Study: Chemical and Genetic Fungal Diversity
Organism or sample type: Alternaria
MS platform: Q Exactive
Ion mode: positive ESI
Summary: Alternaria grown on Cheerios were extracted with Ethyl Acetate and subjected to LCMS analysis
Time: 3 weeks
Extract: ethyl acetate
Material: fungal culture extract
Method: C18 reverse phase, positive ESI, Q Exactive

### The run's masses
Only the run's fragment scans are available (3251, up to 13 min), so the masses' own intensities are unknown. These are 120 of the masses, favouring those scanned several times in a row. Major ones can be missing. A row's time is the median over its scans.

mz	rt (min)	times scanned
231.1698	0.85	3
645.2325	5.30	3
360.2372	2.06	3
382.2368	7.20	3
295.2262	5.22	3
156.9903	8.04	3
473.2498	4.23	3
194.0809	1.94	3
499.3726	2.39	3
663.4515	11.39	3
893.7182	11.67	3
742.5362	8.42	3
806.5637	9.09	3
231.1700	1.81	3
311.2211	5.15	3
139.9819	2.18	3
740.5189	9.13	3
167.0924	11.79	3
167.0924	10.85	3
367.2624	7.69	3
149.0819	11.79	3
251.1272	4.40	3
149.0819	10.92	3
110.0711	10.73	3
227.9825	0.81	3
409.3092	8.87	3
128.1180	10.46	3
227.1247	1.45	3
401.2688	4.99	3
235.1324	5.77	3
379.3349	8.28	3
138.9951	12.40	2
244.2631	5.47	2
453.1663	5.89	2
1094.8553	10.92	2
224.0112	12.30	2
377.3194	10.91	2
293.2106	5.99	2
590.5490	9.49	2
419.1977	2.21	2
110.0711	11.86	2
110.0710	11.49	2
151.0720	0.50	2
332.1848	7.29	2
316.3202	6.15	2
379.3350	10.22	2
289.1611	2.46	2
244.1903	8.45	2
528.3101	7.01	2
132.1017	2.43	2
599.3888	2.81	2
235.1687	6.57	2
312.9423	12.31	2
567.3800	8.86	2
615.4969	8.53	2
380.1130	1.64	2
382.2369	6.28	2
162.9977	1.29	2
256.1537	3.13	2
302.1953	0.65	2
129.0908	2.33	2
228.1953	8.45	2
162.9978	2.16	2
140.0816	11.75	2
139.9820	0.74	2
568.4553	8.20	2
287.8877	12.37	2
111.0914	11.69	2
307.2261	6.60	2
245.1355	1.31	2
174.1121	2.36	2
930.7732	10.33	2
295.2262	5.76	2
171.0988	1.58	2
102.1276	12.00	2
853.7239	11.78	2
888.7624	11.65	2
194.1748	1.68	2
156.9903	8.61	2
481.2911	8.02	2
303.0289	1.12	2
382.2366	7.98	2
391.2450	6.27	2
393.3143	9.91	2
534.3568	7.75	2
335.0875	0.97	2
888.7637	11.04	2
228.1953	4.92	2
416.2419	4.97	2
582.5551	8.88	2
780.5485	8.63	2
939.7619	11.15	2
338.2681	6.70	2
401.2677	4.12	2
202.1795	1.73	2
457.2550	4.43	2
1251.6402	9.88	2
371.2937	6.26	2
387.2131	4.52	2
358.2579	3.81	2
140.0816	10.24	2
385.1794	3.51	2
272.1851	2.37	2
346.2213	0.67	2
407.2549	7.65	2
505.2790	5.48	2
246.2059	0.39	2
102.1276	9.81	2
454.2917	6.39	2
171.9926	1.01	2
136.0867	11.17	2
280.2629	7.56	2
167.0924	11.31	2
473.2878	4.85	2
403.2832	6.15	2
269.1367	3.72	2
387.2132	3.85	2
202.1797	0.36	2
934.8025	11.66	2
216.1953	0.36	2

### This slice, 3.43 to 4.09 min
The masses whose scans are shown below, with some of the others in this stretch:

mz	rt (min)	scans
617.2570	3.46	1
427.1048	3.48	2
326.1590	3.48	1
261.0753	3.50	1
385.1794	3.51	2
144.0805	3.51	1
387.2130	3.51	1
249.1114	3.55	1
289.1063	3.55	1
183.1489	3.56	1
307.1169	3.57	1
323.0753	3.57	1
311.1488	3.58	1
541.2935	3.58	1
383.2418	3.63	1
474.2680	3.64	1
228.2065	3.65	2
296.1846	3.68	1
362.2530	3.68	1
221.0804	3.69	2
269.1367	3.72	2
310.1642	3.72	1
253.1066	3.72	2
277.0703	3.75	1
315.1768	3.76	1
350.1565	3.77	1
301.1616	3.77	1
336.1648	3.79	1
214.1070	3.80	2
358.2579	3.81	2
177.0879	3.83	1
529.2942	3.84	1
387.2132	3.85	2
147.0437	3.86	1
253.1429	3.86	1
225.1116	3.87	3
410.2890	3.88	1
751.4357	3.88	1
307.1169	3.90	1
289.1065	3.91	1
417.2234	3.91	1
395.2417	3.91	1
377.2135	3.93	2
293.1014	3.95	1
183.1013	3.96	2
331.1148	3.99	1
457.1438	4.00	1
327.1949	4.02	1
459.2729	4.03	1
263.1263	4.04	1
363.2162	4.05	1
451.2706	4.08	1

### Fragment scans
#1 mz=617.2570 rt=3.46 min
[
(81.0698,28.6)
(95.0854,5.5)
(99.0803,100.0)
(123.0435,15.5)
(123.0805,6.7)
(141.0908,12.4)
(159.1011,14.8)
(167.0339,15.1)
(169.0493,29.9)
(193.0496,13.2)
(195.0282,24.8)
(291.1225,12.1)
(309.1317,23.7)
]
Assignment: Ion formula C32H41O12+; adduct and structure open.
Fragment ions: 81.0698: C6H9+; 95.0854: C7H11+; 99.0803: C6H11O+; 123.0435: C7H7O2+; 123.0805: C8H11O+; 141.0908: C8H13O2+; 159.1011: C8H15O3+; 167.0339: C8H7O4+; 169.0493: C8H9O4+; 193.0496: C10H9O4+; 195.0282: C9H7O5+; 291.1225: C16H19O5+; 309.1317: C16H21O6+

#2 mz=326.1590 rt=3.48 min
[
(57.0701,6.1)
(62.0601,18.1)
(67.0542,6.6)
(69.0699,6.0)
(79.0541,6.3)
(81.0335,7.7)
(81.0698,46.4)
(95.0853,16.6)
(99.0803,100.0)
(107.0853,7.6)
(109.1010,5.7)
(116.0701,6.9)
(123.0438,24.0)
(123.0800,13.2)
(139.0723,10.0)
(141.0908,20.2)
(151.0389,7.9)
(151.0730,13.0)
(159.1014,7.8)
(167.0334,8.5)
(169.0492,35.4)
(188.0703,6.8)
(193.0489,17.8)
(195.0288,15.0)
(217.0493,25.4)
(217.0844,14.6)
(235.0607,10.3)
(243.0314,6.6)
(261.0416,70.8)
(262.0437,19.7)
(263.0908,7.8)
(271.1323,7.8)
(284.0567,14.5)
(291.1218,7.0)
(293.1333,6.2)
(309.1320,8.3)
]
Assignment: Tentatively 11-Hydroxycurvularin, CC1CCCC(O)CC(=O)c2c(O)cc(O)cc2CC(=O)O1 or a related isomer (C16H20O6, [M+NH4]+).
Fragment ions: 57.0701: C4H9+; 67.0542: C5H7+; 69.0699: C5H9+; 79.0541: C6H7+; 81.0335: C5H5O+; 81.0698: C6H9+; 95.0853: C7H11+; 99.0803: C6H11O+; 107.0853: C8H11+; 109.1010: C8H13+; 123.0438: C7H7O2+; 123.0800: C8H11O+; 141.0908: C8H13O2+; 151.0389: C8H7O3+; 159.1014: C8H15O3+; 167.0334: C8H7O4+; 169.0492: C8H9O4+; 193.0489: C10H9O4+; 195.0288: C9H7O5+; 263.0908: C14H15O5+; 291.1218: C16H19O5+ loss of H2O + NH3; 309.1320: C16H21O6+ loss of NH3
Possible structures for C16H20O6 [M+NH4]+ (probability): 11-Hydroxycurvularin, CC1CCCC(O)CC(=O)c2c(O)cc(O)cc2CC(=O)O1: 42%; Sumalactone A, CC(O)CC1CCCC(=O)c2c(O)cc(O)cc2CC(=O)O1: 3%; other: 55%

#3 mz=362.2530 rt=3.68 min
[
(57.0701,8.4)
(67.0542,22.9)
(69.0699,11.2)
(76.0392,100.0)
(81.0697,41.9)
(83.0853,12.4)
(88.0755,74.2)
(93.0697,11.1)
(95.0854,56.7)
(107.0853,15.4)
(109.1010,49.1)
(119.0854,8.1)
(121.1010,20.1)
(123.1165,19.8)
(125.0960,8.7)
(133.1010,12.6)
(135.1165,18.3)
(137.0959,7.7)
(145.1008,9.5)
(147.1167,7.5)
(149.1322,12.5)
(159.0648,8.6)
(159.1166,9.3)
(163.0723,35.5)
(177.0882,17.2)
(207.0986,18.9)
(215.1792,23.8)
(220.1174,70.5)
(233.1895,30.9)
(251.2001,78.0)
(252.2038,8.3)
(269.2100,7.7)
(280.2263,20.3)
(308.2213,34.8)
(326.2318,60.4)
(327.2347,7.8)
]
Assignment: C18H36NO6+; most likely C18H35NO6 as [M+H]+. No structure assigned. Likely class: Carboxylic acids and derivatives.
Fragment ions: 57.0701: C4H9+; 67.0542: C5H7+; 69.0699: C5H9+; 76.0392: C2H6NO2+; 81.0697: C6H9+; 83.0853: C6H11+; 88.0755: C4H10NO+; 93.0697: C7H9+; 95.0854: C7H11+; 107.0853: C8H11+; 109.1010: C8H13+; 119.0854: C9H11+; 121.1010: C9H13+; 123.1165: C9H15+; 125.0960: C8H13O+; 133.1010: C10H13+; 135.1165: C10H15+; 137.0959: C9H13O+; 145.1008: C11H13+; 147.1167: C11H15+; 149.1322: C11H17+; 159.0648: C7H11O4+; 159.1166: C12H15+; 215.1792: C16H23+; 220.1174: C9H18NO5+; 233.1895: C16H25O+; 251.2001: C16H27O2+; 269.2100: C16H29O3+ loss of C2H7NO3; 280.2263: C17H30NO2+; 308.2213: C18H30NO3+ loss of 3 H2O; 326.2318: C18H32NO4+ loss of 2 H2O
Possible structures for C18H35NO6 [M+H]+ (probability): O=C(O)CNC(=O)CCCCCCCC(O)C(O)CCCCCCO (in silico): 16%; other: 84%

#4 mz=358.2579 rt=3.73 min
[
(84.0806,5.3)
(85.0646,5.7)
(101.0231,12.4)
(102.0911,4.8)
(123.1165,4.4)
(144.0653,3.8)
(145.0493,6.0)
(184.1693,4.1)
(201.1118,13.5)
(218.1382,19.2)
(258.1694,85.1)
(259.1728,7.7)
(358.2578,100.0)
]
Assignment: C19H36NO5+; most likely C19H35NO5 as [M+H]+. No structure assigned.
Fragment ions: 84.0806: C5H10N+; 85.0646: C5H9O+; 101.0231: C4H5O3+; 102.0911: C5H12NO+; 123.1165: C9H15+; 144.0653: C6H10NO3+; 145.0493: C6H9O4+; 184.1693: C11H22NO+; 201.1118: C10H17O4+; 218.1382: C10H20NO4+; 258.1694: C13H24NO4+; 358.2578: C19H36NO5+ (precursor)
Possible structures for C19H35NO5 [M+H]+ (probability): CCCCOC(=O)CCC(=O)OCCN1C(C)(C)CC(O)CC1(C)C (in silico): 20%; CC(C)COC(=O)CCC(=O)OCCN1C(C)(C)CC(O)CC1(C)C (in silico): 3%; other: 77%

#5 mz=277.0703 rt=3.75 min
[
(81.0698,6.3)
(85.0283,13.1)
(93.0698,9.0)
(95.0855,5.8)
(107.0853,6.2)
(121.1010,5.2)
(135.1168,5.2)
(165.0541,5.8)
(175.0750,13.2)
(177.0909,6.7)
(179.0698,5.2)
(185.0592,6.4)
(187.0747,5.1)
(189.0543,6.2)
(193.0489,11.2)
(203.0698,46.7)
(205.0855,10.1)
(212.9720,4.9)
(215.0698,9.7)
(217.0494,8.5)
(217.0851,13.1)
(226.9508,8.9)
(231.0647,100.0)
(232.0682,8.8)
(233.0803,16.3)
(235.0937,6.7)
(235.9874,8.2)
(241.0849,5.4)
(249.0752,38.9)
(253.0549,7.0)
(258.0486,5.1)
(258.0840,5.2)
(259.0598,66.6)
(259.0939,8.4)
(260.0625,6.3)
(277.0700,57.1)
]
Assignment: Ion formula C14H13O6+; adduct and structure open.
Fragment ions: 81.0698: C6H9+; 85.0283: C4H5O2+; 93.0698: C7H9+; 165.0541: C9H9O3+; 175.0750: C11H11O2+; 177.0909: C11H13O2+ loss of C3O4; 179.0698: C10H11O3+ loss of C4H2O3; 185.0592: C12H9O2+ loss of C2H4O4; 187.0747: C12H11O2+ loss of C2H2O4; 189.0543: C11H9O3+ loss of C3H4O3; 193.0489: C10H9O4+ loss of C4H4O2; 203.0698: C12H11O3+ loss of C2H2O3; 205.0855: C12H13O3+ loss of C2O3; 215.0698: C13H11O3+ loss of CH2O3; 217.0494: C12H9O4+ loss of C2H4O2; 231.0647: C13H11O4+ loss of CH2O2; 233.0803: C13H13O4+ loss of CO2; 249.0752: C13H13O5+ loss of CO; 259.0598: C14H11O5+ loss of H2O; 277.0700: C14H13O6+ (precursor)

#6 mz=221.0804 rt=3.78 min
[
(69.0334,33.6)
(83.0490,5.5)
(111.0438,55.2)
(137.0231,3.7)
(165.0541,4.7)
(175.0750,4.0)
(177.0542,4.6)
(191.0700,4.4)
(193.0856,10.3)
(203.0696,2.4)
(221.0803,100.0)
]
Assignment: Ion formula C12H13O4+; adduct and structure open.
Fragment ions: 69.0334: C4H5O+; 83.0490: C5H7O+; 111.0438: C6H7O2+; 137.0231: C7H5O3+ loss of C5H8O; 165.0541: C9H9O3+ loss of C3H4O; 175.0750: C11H11O2+ loss of CH2O2; 177.0542: C10H9O3+ loss of C2H4O; 191.0700: C11H11O3+ loss of CH2O; 193.0856: C11H13O3+ loss of CO; 203.0696: C12H11O3+ loss of H2O; 221.0803: C12H13O4+ (precursor)

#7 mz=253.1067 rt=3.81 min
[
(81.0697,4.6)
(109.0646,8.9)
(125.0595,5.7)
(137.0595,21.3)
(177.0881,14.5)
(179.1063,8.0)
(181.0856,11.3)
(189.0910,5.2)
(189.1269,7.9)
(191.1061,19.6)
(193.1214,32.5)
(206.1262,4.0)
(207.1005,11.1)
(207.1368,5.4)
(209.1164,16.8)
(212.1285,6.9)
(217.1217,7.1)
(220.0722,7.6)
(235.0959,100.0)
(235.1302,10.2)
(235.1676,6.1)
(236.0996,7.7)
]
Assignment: C13H17O5+; most likely C13H16O5 as [M+H]+. No structure assigned.
Fragment ions: 81.0697: C6H9+; 109.0646: C7H9O+; 125.0595: C7H9O2+; 137.0595: C8H9O2+; 179.1063: C11H15O2+ loss of C2H2O3; 181.0856: C10H13O3+ loss of C3H4O2; 189.0910: C12H13O2+ loss of CH2O2 + H2O; 191.1061: C12H15O2+ loss of CH2O3; 207.1005: C12H15O3+ loss of CH2O2; 209.1164: C12H17O3+ loss of CO2; 235.0959: C13H15O4+ loss of H2O

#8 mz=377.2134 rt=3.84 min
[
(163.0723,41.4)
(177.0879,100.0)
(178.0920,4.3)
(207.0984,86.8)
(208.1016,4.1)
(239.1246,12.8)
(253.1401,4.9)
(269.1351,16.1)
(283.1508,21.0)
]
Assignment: C14H28N6O6, [M+H]+, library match (level 2). SMILES COCN(CO)c1nc(N(COC)COC)nc(N(COC)COC)n1.
Fragment ions: 163.0723: C6H7N6+; 177.0879: C7H9N6+; 207.0984: C8H11N6O+; 283.1508: C11H19N6O3+

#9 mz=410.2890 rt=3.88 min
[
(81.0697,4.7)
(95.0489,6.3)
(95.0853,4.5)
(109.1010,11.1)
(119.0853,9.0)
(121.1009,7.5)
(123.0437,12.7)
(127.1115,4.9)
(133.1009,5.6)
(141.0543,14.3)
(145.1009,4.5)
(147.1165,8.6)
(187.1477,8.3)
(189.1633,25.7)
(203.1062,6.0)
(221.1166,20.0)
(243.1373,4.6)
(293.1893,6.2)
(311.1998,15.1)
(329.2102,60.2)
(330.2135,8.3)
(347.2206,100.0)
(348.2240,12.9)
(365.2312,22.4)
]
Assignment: C23H40NO5+; most likely C23H36O5 as [M+NH4]+. No structure assigned. Likely class: Prenol lipids.
Fragment ions: 81.0697: C6H9+; 95.0489: C6H7O+; 95.0853: C7H11+; 109.1010: C8H13+; 119.0853: C9H11+; 121.1009: C9H13+; 123.0437: C7H7O2+; 127.1115: C8H15O+; 133.1009: C10H13+; 141.0543: C7H9O3+; 145.1009: C11H13+; 147.1165: C11H15+; 187.1477: C14H19+; 189.1633: C14H21+; 203.1062: C13H15O2+; 221.1166: C13H17O3+; 293.1893: C21H25O+; 311.1998: C21H27O2+; 329.2102: C21H29O3+; 347.2206: C21H31O4+; 365.2312: C21H33O5+ loss of C2H7N

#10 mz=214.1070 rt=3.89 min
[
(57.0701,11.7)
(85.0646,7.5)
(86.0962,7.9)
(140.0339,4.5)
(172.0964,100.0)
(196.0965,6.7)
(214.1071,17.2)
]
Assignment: Ion formula C10H16NO4+; adduct and structure open.
Fragment ions: 57.0701: C4H9+; 85.0646: C5H9O+; 86.0962: C5H12N+; 140.0339: C6H6NO3+ loss of C4H10O; 172.0964: C8H14NO3+ loss of C2H2O; 196.0965: C10H14NO3+ loss of H2O; 214.1071: C10H16NO4+ (precursor)

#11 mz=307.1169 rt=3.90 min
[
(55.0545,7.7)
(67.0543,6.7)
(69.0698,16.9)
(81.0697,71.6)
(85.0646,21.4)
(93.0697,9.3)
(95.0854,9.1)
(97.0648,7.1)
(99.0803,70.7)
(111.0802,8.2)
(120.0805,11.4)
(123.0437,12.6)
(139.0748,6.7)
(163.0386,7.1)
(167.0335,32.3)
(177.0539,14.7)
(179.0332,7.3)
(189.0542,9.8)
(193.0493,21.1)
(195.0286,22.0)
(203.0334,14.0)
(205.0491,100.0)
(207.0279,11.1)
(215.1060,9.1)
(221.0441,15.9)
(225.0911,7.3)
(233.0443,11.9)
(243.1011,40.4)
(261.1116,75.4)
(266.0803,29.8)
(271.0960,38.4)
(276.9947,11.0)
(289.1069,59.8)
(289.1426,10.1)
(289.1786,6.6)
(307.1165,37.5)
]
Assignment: Ion C16H19O6+; neutral C16H18O6, RDBE 8; structure open.
Fragment ions: 55.0545: C4H7+; 67.0543: C5H7+; 69.0698: C5H9+; 81.0697: C6H9+; 85.0646: C5H9O+; 93.0697: C7H9+; 95.0854: C7H11+; 97.0648: C6H9O+; 99.0803: C6H11O+; 111.0802: C7H11O+; 123.0437: C7H7O2+; 139.0748: C8H11O2+; 163.0386: C9H7O3+; 167.0335: C8H7O4+; 177.0539: C10H9O3+; 179.0332: C9H7O4+; 189.0542: C11H9O3+; 193.0493: C10H9O4+; 195.0286: C9H7O5+; 203.0334: C11H7O4+; 205.0491: C11H9O4+; 207.0279: C10H7O5+; 215.1060: C14H15O2+ loss of C2H4O4; 221.0441: C11H9O5+ loss of C5H10O; 225.0911: C15H13O2+; 233.0443: C12H9O5+ loss of C4H10O; 243.1011: C15H15O3+ loss of CH2O2 + H2O; 261.1116: C15H17O4+ loss of CH2O2; 271.0960: C16H15O4+ loss of 2 H2O; 289.1069: C16H17O5+ loss of H2O; 307.1165: C16H19O6+ (precursor)

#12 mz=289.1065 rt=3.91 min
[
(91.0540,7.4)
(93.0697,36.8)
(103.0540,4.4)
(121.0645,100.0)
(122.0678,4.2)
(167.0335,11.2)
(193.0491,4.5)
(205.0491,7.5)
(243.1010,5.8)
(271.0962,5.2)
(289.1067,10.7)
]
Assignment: Ion formula C16H17O5+; adduct and structure open.
Fragment ions: 91.0540: C7H7+; 93.0697: C7H9+; 103.0540: C8H7+; 121.0645: C8H9O+; 167.0335: C8H7O4+; 193.0491: C10H9O4+ loss of C6H8O; 205.0491: C11H9O4+ loss of C5H8O; 243.1010: C15H15O3+ loss of CH2O2; 271.0962: C16H15O4+ loss of H2O; 289.1067: C16H17O5+ (precursor)

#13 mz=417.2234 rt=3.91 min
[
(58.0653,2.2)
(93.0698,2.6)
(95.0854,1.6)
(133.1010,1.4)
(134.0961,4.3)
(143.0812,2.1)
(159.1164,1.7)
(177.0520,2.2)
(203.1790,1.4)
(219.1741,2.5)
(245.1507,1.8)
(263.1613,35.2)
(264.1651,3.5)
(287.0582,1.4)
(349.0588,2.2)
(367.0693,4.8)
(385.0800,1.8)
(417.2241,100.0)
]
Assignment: C22H34NaO6+; most likely C22H34O6 as [M+Na]+. No structure assigned.
Fragment ions: 93.0698: C7H9+; 95.0854: C7H11+; 133.1010: C10H13+; 159.1164: C12H15+; 177.0520: C8H10NaO3+; 203.1790: C15H23+; 219.1741: C15H23O+; 245.1507: C14H22NaO2+; 263.1613: C14H24NaO3+; 417.2241: C22H34NaO6+ (precursor)
Possible structures for C22H34O6 [M+Na]+ (probability): Guignardone W, COC1CC(O)C2=C(CC3C(C(C)=CCC(O)C(C)(C)O)CCC3(C)O2)C1=O: 25%; other: 75%

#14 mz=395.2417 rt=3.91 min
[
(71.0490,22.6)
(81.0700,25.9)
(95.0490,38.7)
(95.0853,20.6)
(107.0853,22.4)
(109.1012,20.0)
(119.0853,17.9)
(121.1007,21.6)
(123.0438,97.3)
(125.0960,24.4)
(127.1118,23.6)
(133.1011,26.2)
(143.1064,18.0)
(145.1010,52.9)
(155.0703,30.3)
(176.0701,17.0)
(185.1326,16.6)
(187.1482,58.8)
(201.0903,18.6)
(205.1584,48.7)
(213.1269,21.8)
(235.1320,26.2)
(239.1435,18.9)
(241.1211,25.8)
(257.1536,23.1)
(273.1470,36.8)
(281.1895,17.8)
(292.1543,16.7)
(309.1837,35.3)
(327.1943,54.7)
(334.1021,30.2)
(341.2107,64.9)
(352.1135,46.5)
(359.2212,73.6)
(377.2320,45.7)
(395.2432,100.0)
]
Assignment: Elutes with scan 13, and the two masses fit one molecule, C22H34O6, as [M+Na]+ there and [M+H]+ here. The ion is then C22H35O6+.
Fragment ions: 71.0490: C4H7O+; 81.0700: C6H9+; 95.0490: C6H7O+; 95.0853: C7H11+; 107.0853: C8H11+; 109.1012: C8H13+; 119.0853: C9H11+; 121.1007: C9H13+; 123.0438: C7H7O2+; 125.0960: C8H13O+; 127.1118: C8H15O+; 133.1011: C10H13+; 143.1064: C8H15O2+; 145.1010: C11H13+; 155.0703: C8H11O3+; 185.1326: C14H17+; 187.1482: C14H19+; 201.0903: C13H13O2+; 205.1584: C14H21O+; 213.1269: C15H17O+; 235.1320: C14H19O3+; 281.1895: C20H25O+; 309.1837: C21H25O2+; 327.1943: C21H27O3+; 341.2107: C22H29O3+ loss of 3 H2O; 359.2212: C22H31O4+ loss of 2 H2O; 377.2320: C22H33O5+ loss of H2O; 395.2432: C22H35O6+ (precursor)

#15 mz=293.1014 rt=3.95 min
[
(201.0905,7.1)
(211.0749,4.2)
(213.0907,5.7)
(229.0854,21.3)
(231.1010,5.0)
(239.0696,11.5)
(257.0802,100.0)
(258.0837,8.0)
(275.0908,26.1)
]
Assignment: Altenuene, C15H16O6, [M+H]+, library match (level 2). SMILES c1c(OC)cc(O)c2c1C1=CC(O)C(O)CC1(C)OC2=O. Belongs to Organoheterocyclic compounds / Benzopyrans.
Fragment ions: 201.0905: C13H13O2+ loss of C2H4O4; 211.0749: C14H11O2+; 213.0907: C14H13O2+ loss of CH4O4; 229.0854: C14H13O3+ loss of CH2O2 + H2O; 231.1010: C14H15O3+ loss of CH2O3; 239.0696: C15H11O3+ loss of 3 H2O; 257.0802: C15H13O4+ loss of 2 H2O; 275.0908: C15H15O5+ loss of H2O

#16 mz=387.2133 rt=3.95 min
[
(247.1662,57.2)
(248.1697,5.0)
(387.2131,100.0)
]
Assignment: C21H32NaO5+; most likely C21H32O5 as [M+Na]+. No structure assigned.
Fragment ions: 247.1662: C14H24NaO2+; 387.2131: C21H32NaO5+ (precursor)
Possible structures for C21H32O5 [M+Na]+ (probability): Talarolutin B, CC1CC(=O)C2=C(O1)OC1(C)CCC3C(C)(C)C(O)CC(O)C3(C)C1C2: 22%; Tricycloalternarene 6a, CC(CCC(O)C(C)(C)O)C1=CCC2(C)OC3=C(CC12)C(=O)CCC3O: 11%; Tricycloalternarene E, CC(CO)CCCC(C)C1=CCC2(C)OC3=C(CC12O)C(=O)C(O)CC3: 11%; Tricycloalternarene 6b, CC(CCC(O)C(C)(C)O)C1=CCC2(C)OC3=C(CC12)C(=O)C(O)CC3: 8%; other: 48%

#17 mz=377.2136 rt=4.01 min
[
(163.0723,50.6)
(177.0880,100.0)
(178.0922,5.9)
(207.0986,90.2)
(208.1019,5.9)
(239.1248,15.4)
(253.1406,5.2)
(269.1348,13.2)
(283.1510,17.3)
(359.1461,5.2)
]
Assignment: [M+H]+ of C14H28N6O6; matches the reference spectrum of COCN(CO)c1nc(N(COC)COC)nc(N(COC)COC)n1.
Fragment ions: 163.0723: C6H7N6+; 177.0880: C7H9N6+; 207.0986: C8H11N6O+; 283.1510: C11H19N6O3+

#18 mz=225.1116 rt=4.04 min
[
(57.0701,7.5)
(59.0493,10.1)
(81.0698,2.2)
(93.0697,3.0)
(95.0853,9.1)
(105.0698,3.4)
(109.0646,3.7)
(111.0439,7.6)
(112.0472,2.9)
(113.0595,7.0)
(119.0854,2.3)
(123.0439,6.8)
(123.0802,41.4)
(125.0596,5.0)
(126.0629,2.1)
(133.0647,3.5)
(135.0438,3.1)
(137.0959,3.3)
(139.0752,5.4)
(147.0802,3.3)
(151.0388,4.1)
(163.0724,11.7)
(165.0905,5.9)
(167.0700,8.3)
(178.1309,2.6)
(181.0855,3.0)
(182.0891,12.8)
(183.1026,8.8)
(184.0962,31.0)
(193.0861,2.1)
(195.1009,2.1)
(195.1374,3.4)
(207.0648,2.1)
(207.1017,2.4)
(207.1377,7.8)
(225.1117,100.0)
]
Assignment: Ion formula C12H17O4+; adduct and structure open.
Fragment ions: 57.0701: C4H9+; 59.0493: C3H7O+; 81.0698: C6H9+; 93.0697: C7H9+; 95.0853: C7H11+; 105.0698: C8H9+; 109.0646: C7H9O+; 111.0439: C6H7O2+; 113.0595: C6H9O2+; 119.0854: C9H11+; 123.0439: C7H7O2+; 123.0802: C8H11O+; 125.0596: C7H9O2+; 133.0647: C9H9O+ loss of C3H8O3; 135.0438: C8H7O2+ loss of C4H10O2; 137.0959: C9H13O+ loss of C3H4O3; 139.0752: C8H11O2+ loss of C4H6O2; 147.0802: C10H11O+ loss of C2H6O3; 151.0388: C8H7O3+ loss of C4H10O; 165.0905: C10H13O2+ loss of C2H4O2; 167.0700: C9H11O3+ loss of C3H6O; 181.0855: C10H13O3+ loss of C2H4O; 193.0861: C11H13O3+ loss of CH4O; 195.1009: C11H15O3+ loss of CH2O; 207.1017: C12H15O3+ loss of H2O; 225.1117: C12H17O4+ (precursor)
Possible structures for C12H16O4 [M+H]+ (probability): COC(=O)C1=COC2OC(C)C3CCC1C23: 15%; COC(=O)C1=COC(C)C2C(C)CC(=O)C12: 11%; other: 74%

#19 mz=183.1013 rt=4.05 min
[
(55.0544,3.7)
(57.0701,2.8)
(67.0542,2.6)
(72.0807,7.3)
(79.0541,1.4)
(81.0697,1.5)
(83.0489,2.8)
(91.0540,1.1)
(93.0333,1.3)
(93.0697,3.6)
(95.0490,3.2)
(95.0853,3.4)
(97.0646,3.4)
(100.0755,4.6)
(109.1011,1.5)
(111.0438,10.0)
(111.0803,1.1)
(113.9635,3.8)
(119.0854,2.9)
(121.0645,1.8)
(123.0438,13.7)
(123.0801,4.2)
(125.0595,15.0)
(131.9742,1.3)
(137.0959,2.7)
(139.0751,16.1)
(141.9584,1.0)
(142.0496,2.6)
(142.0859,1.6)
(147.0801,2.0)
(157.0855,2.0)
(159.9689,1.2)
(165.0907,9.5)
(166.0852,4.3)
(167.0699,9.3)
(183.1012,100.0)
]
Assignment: C10H15O3+; most likely C10H14O3 as [M+H]+. No structure assigned.
Fragment ions: 55.0544: C4H7+; 57.0701: C4H9+; 67.0542: C5H7+; 79.0541: C6H7+; 81.0697: C6H9+; 83.0489: C5H7O+; 91.0540: C7H7+ loss of C3H8O3; 93.0333: C6H5O+ loss of C4H10O2; 93.0697: C7H9+ loss of C3H6O3; 95.0490: C6H7O+ loss of C4H8O2; 95.0853: C7H11+ loss of C3H4O3; 97.0646: C6H9O+ loss of C4H6O2; 109.1011: C8H13+ loss of C2H2O3; 111.0438: C6H7O2+ loss of C4H8O; 111.0803: C7H11O+ loss of C3H4O2; 119.0854: C9H11+ loss of CH2O2 + H2O; 121.0645: C8H9O+ loss of C2H6O2; 123.0438: C7H7O2+ loss of C3H8O; 123.0801: C8H11O+ loss of C2H4O2; 125.0595: C7H9O2+ loss of C3H6O; 137.0959: C9H13O+ loss of CH2O2; 139.0751: C8H11O2+ loss of C2H4O; 147.0801: C10H11O+ loss of 2 H2O; 157.0855: C8H13O3+ loss of C2H2; 165.0907: C10H13O2+ loss of H2O; 167.0699: C9H11O3+ loss of CH4; 183.1012: C10H15O3+ (precursor)

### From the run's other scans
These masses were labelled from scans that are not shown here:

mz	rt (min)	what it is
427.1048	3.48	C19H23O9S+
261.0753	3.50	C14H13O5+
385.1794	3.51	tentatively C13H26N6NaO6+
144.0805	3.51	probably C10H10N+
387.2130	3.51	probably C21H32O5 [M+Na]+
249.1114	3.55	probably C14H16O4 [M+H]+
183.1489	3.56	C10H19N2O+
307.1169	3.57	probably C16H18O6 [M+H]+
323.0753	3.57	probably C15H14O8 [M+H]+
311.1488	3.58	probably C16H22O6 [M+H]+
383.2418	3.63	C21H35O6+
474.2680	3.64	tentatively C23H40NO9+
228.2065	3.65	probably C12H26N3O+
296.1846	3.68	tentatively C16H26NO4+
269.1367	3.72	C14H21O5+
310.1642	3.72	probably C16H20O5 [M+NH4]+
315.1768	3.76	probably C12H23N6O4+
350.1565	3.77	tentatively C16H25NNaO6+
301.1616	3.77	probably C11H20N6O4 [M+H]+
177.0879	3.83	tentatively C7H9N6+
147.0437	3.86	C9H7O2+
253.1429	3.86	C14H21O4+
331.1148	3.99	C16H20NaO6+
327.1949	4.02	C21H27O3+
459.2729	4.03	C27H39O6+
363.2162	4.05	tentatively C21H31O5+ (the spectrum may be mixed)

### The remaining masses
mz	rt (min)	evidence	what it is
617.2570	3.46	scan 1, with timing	probably [2M+H]+ of the molecule that gives 326.1590 (tentatively 11-Hydroxycurvularin or an isomer)
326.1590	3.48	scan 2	tentatively 11-Hydroxycurvularin or an isomer, C16H20O6 [M+NH4]+
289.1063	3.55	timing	probably [M+H-H2O]+ of the molecule that gives 307.1169 (C16H18O6)
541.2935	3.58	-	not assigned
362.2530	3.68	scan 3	probably C18H35NO6 [M+H]+
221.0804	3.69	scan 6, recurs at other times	C12H13O4+ (perhaps background, or a peak's tail)
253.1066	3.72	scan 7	probably C13H16O5 [M+H]+
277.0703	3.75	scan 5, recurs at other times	C14H13O6+ (perhaps background, or a peak's tail)
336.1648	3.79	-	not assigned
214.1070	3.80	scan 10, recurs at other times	C10H16NO4+ (perhaps background, or a peak's tail)
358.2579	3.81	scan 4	probably C19H35NO5 [M+H]+
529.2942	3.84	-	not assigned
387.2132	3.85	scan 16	probably C21H32O5 [M+Na]+
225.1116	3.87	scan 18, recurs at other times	C12H17O4+ (perhaps background, or a peak's tail)
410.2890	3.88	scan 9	probably C23H36O5 [M+NH4]+
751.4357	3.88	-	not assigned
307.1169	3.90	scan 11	C16H19O6+
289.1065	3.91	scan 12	C16H17O5+
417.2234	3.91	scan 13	probably C22H34O6 [M+Na]+
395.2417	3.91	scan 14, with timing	probably [M+H]+ of the molecule that gives 417.2234 (C22H34O6)
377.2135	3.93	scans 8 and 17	putatively COCN(CO)c1nc(N(COC)COC)nc(N(COC)COC)n1, C14H28N6O6 [M+H]+, usually a lab contaminant
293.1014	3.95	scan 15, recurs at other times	putatively Altenuene, C15H16O6 [M+H]+ (perhaps background, or a peak's tail)
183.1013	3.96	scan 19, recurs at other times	probably C10H14O3 [M+H]+ (perhaps background, or a peak's tail)
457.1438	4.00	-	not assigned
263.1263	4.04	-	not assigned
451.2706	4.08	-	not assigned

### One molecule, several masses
- At 3.48 min, 2 masses probably come from one molecule, tentatively 11-Hydroxycurvularin or an isomer (C16H20O6): 326.1590 [M+NH4]+ and 617.2570 [2M+H]+.
- At 3.57 min, 2 masses probably come from one molecule, C16H18O6: 307.1169 [M+H]+ and 289.1063 [M+H-H2O]+.
- At 3.91 min, 2 masses probably come from one molecule, C22H34O6: 417.2234 [M+Na]+ and 395.2417 [M+H]+.